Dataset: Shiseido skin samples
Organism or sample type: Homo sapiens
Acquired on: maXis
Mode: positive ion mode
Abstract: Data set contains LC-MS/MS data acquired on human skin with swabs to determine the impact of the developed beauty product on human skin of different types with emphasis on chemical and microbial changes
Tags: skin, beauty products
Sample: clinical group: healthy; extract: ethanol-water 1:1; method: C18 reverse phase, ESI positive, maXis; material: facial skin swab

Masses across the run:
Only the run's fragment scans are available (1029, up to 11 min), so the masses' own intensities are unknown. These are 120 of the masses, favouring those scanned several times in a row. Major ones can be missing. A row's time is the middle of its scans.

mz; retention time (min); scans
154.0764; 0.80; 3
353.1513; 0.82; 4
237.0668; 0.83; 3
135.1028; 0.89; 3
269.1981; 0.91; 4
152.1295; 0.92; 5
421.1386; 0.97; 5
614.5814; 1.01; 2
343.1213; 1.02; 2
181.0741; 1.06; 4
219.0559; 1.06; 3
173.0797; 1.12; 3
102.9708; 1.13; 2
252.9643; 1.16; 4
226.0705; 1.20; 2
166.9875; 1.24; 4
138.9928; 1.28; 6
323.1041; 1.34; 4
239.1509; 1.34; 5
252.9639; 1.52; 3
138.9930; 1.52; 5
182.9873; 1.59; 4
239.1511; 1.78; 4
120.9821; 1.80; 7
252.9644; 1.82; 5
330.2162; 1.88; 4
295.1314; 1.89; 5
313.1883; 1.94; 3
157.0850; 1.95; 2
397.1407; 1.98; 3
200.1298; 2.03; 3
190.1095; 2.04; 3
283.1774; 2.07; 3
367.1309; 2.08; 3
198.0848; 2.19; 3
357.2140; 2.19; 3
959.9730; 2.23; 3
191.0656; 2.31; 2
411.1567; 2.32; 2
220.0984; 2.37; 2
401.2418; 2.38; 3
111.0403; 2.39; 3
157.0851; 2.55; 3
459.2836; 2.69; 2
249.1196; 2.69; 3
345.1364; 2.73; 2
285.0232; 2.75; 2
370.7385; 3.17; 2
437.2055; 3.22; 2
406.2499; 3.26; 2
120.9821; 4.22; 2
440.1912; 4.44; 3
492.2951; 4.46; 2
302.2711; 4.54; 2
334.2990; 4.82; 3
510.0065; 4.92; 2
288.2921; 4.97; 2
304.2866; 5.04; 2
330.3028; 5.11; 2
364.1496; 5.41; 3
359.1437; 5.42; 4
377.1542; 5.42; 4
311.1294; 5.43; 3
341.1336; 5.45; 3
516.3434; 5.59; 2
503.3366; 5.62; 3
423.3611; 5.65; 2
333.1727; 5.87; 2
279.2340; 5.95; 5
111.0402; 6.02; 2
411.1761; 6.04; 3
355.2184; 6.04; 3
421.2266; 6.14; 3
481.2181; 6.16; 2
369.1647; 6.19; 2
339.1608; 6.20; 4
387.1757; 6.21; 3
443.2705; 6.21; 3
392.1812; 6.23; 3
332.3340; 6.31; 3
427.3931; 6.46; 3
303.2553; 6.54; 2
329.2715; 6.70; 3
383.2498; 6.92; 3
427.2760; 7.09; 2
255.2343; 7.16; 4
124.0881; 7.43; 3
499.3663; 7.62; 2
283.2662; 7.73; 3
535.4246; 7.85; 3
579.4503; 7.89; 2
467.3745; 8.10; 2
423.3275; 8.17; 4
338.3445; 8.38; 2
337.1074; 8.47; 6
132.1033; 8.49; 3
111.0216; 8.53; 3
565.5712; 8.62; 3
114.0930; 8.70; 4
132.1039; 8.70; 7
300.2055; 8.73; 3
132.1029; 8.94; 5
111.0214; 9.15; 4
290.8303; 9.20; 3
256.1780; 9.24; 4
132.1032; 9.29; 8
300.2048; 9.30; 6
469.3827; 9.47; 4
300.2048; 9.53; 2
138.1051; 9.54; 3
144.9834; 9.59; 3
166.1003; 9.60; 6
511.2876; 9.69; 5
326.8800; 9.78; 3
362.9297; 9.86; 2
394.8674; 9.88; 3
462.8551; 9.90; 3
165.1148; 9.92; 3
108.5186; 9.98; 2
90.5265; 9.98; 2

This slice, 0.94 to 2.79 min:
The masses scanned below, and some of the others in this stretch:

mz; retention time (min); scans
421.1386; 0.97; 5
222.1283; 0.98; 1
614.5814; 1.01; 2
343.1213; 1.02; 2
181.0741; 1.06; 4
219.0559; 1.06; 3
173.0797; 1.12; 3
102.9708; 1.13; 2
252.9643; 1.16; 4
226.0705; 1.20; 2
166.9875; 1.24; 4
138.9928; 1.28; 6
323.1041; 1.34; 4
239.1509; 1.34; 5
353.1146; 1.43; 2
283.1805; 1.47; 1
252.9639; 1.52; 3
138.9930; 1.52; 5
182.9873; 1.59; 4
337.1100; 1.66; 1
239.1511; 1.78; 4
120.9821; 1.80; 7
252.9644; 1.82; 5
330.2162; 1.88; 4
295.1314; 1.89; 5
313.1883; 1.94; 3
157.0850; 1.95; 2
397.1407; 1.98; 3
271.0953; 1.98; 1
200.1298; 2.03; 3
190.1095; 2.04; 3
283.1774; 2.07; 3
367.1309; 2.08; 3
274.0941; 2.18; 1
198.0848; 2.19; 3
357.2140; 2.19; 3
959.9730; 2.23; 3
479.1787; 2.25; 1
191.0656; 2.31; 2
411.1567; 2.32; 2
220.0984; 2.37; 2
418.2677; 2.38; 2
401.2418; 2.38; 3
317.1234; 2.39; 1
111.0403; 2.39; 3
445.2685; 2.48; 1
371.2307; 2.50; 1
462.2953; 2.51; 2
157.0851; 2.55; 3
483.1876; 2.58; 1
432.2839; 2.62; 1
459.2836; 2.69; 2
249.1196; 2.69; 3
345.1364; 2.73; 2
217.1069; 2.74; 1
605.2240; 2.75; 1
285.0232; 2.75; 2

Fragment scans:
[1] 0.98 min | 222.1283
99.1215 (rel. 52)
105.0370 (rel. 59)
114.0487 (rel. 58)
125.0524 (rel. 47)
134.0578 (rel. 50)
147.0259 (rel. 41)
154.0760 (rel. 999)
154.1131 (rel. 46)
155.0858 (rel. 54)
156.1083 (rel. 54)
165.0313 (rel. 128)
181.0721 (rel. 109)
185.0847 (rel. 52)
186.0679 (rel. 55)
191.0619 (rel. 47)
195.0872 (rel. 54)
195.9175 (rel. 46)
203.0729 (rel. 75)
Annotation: Tentative formulas, best first: C16H16N+ 0.18.

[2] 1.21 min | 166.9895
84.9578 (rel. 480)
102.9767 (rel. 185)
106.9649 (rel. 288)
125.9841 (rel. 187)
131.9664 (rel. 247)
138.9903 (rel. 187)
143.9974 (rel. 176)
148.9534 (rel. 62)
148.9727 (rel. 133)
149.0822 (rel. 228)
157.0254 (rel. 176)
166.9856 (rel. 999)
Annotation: Likely inorganic or metal-containing ion. A better scan would help confirm this.

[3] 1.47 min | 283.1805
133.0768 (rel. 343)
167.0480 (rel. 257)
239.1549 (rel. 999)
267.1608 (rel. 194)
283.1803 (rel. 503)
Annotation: Ion C18H23N2O+, likely [M+H]+ of C18H22N2O; structure open.
Candidates for C18H22N2O [M+H]+, with the chance of each:
  c1ccc2c(N3CCOCC3)c3c(nc2c1)CCCCC3: 0.10
  other: 0.90
Assigned peaks:
  283.1803 = C18H23N2O+ precursor
  239.1549 = C16H19N2+
  167.0480 = C12H7O+
  133.0768 = C8H9N2+

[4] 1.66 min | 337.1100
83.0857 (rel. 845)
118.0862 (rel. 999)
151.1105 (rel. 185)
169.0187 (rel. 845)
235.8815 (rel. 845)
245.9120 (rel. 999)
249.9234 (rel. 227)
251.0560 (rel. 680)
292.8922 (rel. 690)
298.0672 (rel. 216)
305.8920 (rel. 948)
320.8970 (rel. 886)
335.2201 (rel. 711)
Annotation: By mass alone: 118.0862 C5H12NO2+, 83.0857 C6H11+.

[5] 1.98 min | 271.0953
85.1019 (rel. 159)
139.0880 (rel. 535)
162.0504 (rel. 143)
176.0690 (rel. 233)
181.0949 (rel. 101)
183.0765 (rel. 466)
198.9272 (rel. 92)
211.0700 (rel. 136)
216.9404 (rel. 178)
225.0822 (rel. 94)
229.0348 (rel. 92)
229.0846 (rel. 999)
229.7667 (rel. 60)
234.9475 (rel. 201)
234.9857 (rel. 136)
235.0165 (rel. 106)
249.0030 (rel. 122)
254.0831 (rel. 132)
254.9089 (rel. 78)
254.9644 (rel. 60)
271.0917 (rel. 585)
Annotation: Ion formula probably C11H15N2O6+. A better scan would help confirm this.
Assigned peaks:
  271.0917 = C11H15N2O6+ precursor
  229.0846 = C9H13N2O5+
  211.0700 = C9H11N2O4+
  183.0765 = C8H11N2O3+
  176.0690 = C10H10NO2+
  139.0880 = C7H11N2O+

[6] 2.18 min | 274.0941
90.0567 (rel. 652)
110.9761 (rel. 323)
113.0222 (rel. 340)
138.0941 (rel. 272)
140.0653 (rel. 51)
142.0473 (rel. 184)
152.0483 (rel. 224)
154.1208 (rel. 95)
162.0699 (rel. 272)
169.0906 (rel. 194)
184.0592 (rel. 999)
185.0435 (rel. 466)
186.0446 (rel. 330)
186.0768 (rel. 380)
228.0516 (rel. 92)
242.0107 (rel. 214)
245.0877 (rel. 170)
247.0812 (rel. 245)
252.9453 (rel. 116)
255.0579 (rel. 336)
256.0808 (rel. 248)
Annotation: Precursor loses HCN to 247.0812. By mass alone: 90.0567 C3H8NO2+.

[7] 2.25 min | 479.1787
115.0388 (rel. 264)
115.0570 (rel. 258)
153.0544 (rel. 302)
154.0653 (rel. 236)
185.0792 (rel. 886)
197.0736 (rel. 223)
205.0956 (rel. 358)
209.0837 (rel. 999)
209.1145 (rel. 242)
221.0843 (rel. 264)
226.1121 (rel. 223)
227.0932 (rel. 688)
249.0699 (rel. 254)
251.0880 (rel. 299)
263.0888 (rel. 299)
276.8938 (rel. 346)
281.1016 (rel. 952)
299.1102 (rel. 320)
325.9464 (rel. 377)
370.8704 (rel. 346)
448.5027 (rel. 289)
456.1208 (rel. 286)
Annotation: Ion formula probably C20H31O13+.

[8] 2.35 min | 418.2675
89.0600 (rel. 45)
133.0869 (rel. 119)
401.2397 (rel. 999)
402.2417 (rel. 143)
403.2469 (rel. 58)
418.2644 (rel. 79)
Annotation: Ion C17H40NO10+, likely [M+NH4]+ of C17H36O10; structure open. Class: Glycerolipids.
Candidates for C17H36O10 [M+NH4]+, with the chance of each:
  OCCOCCOCCOCCOCC(O)COCCOCCOCCO (in silico): 0.06
  OCCOCCOCCOCCOCCOCC(O)COCCOCCO (in silico): 0.05
  other: 0.89
Assigned peaks:
  418.2644 = C17H40NO10+ precursor
  401.2397 = C17H37O10+
  133.0869 = C6H13O3+
  89.0600 = C4H9O2+

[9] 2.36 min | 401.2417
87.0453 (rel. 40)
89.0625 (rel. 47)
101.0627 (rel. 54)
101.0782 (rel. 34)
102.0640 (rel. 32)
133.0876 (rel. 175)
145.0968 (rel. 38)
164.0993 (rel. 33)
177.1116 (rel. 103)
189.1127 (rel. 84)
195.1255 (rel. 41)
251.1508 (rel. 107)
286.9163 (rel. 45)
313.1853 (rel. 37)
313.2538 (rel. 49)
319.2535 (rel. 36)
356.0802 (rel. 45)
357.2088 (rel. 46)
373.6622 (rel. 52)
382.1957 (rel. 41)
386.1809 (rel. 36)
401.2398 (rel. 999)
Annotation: Elutes with scan 8, and the two masses fit one molecule, C17H36O10, as [M+NH4]+ there and [M+H]+ here. So this ion is probably C17H37O10+.

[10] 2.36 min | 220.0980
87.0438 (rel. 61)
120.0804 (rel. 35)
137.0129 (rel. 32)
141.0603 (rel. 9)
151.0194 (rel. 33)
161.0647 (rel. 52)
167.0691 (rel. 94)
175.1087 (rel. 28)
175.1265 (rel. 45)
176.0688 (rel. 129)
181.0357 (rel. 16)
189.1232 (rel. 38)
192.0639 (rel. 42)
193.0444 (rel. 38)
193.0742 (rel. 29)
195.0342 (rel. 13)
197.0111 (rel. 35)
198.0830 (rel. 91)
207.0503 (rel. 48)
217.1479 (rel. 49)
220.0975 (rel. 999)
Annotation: Ion formula probably C12H14NO3+. A better scan would help confirm this.

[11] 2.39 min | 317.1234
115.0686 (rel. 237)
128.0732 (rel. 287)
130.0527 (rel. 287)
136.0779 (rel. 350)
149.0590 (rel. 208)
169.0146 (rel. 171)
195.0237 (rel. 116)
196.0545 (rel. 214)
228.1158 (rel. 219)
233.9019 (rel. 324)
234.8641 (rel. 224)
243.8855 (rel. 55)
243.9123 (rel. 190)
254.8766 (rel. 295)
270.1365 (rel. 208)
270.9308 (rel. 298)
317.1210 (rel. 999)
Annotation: Ion formula probably C14H21O8+. A better scan would help confirm this. Some main peaks are unassigned, so the spectrum may be mixed.

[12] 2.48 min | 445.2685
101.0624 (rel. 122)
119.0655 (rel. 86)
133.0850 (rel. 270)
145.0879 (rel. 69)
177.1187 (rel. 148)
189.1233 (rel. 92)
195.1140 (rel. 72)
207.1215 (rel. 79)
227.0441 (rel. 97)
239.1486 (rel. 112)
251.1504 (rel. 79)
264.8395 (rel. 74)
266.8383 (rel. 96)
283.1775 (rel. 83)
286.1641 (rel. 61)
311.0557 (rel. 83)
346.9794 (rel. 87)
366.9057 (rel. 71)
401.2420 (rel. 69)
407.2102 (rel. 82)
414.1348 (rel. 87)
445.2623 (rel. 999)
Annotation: Ion formula probably C19H41O11+. A better scan would help confirm this.

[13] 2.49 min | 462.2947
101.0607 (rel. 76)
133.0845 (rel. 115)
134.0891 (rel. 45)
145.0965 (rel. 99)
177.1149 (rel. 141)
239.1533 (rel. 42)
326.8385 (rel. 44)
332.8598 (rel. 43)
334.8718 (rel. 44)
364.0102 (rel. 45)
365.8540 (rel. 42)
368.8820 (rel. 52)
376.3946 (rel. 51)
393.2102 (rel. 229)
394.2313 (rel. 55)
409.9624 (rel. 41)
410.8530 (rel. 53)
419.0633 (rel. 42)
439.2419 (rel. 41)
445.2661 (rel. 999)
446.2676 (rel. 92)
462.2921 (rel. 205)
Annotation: Ion formula probably C19H44NO11+. Another ion of the same compound would help confirm this.
Assigned peaks:
  462.2921 = C19H44NO11+ precursor
  445.2661 = C19H41O11+
  133.0845 = C6H13O3+
  101.0607 = C5H9O2+

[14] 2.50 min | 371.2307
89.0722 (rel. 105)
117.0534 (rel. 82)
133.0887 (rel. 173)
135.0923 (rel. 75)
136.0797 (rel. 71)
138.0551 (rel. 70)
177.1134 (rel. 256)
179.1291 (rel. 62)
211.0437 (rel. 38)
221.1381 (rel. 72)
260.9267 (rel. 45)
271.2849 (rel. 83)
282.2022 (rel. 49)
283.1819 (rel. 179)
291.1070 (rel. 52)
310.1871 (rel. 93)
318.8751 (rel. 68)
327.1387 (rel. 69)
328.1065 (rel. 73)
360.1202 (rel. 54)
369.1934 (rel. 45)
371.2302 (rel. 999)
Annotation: The ion is C16H35O9+. A better scan would help confirm this.

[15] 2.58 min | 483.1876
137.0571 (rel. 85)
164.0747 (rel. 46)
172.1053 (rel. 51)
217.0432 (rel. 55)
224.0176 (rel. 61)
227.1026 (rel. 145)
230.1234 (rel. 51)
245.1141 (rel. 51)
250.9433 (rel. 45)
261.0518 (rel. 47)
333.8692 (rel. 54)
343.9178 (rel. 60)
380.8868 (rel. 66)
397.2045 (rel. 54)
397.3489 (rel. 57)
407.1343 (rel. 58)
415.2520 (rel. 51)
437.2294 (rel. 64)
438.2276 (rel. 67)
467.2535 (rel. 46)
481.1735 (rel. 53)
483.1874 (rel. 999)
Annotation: Ion formula probably C21H32NaO11+. Another ion of the same compound would help confirm this.

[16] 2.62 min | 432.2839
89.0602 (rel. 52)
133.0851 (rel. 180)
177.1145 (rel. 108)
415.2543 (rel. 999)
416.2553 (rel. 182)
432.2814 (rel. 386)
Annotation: Likely Nonaethylene glycol, OCCOCCOCCOCCOCCOCCOCCOCCOCCO (C18H38O10, [M+NH4]+).
Candidates for C18H38O10 [M+NH4]+, with the chance of each:
  Nonaethylene glycol, OCCOCCOCCOCCOCCOCCOCCOCCOCCO: 0.86
  other: 0.14
Assigned peaks:
  432.2814 = C18H42NO10+ precursor
  415.2543 = C18H39O10+
  133.0851 = C6H13O3+ (*CCOCCOCCO)
  89.0602 = C4H9O2+ (*CCOCCO)

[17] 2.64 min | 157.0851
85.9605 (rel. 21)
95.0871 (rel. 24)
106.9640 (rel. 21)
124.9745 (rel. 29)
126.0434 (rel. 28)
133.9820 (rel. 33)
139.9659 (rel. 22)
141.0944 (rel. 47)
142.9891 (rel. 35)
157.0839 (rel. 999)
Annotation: Ion formula probably C6H14NaO3+. A better scan would help confirm this.

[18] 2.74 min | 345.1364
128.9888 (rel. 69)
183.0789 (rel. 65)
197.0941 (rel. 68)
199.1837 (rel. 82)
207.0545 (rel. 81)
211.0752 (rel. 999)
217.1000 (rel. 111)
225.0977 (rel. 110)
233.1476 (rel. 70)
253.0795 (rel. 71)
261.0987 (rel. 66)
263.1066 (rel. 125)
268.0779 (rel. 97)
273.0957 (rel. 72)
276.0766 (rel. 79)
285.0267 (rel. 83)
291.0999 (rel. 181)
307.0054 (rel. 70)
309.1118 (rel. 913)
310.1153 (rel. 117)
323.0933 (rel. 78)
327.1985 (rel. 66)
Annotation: Ion C19H21O6+, likely [M+H]+ of C19H20O6; structure open. A better scan would help confirm this.
Candidates for C19H20O6 [M+H]+, with the chance of each:
  carpinontriol B, O=C1CCc2ccc(O)c(c2)-c2cc(ccc2O)CC(O)C(O)C1O: 0.11
  Carpinontriol A, O=C1CC(O)C(O)Cc2ccc(O)c(c2)-c2cc(ccc2O)CC1O: 0.10
  O=C1CC(O)Cc2ccc(O)c(c2)-c2cc(ccc2O)CC(O)C1O: 0.04
  other: 0.75
Assigned peaks:
  309.1118 = C19H17O4+
  291.0999 = C19H15O3+
  263.1066 = C18H15O2+
  217.1000 = C17H13+
  211.0752 = C14H11O2+
  197.0941 = C14H13O+
  183.0789 = C13H11O+

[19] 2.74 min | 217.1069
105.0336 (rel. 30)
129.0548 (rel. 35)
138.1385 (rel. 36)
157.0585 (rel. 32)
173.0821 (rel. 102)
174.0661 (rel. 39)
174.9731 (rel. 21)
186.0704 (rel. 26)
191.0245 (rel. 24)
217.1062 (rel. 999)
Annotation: Ion formula probably C10H17O5+. Possibly formed in the source.

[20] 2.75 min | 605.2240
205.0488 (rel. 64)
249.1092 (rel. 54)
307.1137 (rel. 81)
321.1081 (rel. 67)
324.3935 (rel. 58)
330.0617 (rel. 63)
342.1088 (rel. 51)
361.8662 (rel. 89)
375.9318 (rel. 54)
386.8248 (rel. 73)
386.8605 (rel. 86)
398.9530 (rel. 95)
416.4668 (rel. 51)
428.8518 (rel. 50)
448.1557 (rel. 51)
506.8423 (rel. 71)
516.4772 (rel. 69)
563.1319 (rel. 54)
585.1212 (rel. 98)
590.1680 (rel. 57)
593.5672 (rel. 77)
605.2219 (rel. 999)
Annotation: Ion formula probably C28H38NaO13+. A better scan would help confirm this.

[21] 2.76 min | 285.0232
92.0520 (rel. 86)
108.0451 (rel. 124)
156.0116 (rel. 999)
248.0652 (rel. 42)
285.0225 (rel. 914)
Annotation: Likely Sulfachloropyridazine, Nc1ccc(S(=O)(=O)Nc2ccc(Cl)nn2)cc1 (C10H9ClN4O2S, [M+H]+).
Candidates for C10H9ClN4O2S [M+H]+, with the chance of each:
  Sulfachloropyridazine, Nc1ccc(S(=O)(=O)Nc2ccc(Cl)nn2)cc1: 0.77
  Sulfaclozine, Nc1ccc(S(=O)(=O)Nc2cncc(Cl)n2)cc1: 0.11
  other: 0.12
Assigned peaks:
  285.0225 = C10H10ClN4O2S+ precursor
  156.0116 = C6H6NO2S+ (*S(=O)(=O)c1ccc(N)cc1)
  108.0451 = C6H6NO+

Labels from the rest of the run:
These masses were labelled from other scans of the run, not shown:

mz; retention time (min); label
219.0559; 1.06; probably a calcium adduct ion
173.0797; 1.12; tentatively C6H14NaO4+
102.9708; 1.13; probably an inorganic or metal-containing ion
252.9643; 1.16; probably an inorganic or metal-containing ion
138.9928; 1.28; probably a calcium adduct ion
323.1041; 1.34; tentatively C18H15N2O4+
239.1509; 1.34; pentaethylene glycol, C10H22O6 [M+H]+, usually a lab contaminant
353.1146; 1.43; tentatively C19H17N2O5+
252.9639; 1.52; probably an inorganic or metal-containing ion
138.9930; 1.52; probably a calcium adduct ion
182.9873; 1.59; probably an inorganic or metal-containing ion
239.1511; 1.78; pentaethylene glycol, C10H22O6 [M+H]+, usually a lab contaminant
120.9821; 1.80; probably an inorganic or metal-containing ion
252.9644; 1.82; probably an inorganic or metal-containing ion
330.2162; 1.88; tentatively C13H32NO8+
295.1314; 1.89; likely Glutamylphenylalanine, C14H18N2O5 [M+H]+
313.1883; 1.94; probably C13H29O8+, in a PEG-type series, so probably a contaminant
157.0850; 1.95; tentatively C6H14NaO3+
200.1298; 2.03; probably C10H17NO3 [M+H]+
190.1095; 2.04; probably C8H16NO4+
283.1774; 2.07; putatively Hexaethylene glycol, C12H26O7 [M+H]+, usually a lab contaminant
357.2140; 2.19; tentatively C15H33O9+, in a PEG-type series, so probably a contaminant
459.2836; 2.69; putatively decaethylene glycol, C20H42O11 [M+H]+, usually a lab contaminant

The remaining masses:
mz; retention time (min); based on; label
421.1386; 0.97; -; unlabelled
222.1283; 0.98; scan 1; unlabelled
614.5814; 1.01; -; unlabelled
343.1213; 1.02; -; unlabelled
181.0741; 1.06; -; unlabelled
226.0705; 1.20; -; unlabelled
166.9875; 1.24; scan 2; probably an inorganic or metal-containing ion
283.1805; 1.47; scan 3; probably C18H22N2O [M+H]+
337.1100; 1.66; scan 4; unlabelled
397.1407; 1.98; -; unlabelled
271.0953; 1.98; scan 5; tentatively C11H15N2O6+
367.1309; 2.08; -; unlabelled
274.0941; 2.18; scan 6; unlabelled
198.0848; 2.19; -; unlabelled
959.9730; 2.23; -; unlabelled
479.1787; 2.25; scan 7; tentatively C20H31O13+
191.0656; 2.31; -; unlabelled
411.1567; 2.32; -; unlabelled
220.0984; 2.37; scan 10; tentatively C12H14NO3+
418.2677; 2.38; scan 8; probably C17H36O10 [M+NH4]+
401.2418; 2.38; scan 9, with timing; probably [M+H]+ of the molecule that gives 418.2677 (C17H36O10)
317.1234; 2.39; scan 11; tentatively C14H21O8+ (the spectrum may be mixed)
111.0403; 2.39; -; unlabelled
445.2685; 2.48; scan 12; tentatively C19H41O11+, in a PEG-type series, so probably a contaminant
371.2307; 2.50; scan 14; probably C16H35O9+, in a PEG-type series, so probably a contaminant
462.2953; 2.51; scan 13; tentatively C19H44NO11+
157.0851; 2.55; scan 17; tentatively C6H14NaO3+
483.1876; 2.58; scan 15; tentatively C21H32NaO11+
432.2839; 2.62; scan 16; likely Nonaethylene glycol, C18H38O10 [M+NH4]+, usually a lab contaminant
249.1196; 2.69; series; likely a PEG-type polymer or detergent, one of a series 44.026 Da apart in neutral mass
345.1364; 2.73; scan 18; probably C19H20O6 [M+H]+
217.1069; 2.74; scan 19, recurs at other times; tentatively C10H17O5+ (perhaps background, or a peak's tail)
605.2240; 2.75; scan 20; tentatively C28H38NaO13+
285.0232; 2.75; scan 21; likely Sulfachloropyridazine, C10H9ClN4O2S [M+H]+, often an added standard

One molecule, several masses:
- At 2.38 min, 2 masses probably come from one molecule, C17H36O10: 418.2677 [M+NH4]+ and 401.2418 [M+H]+.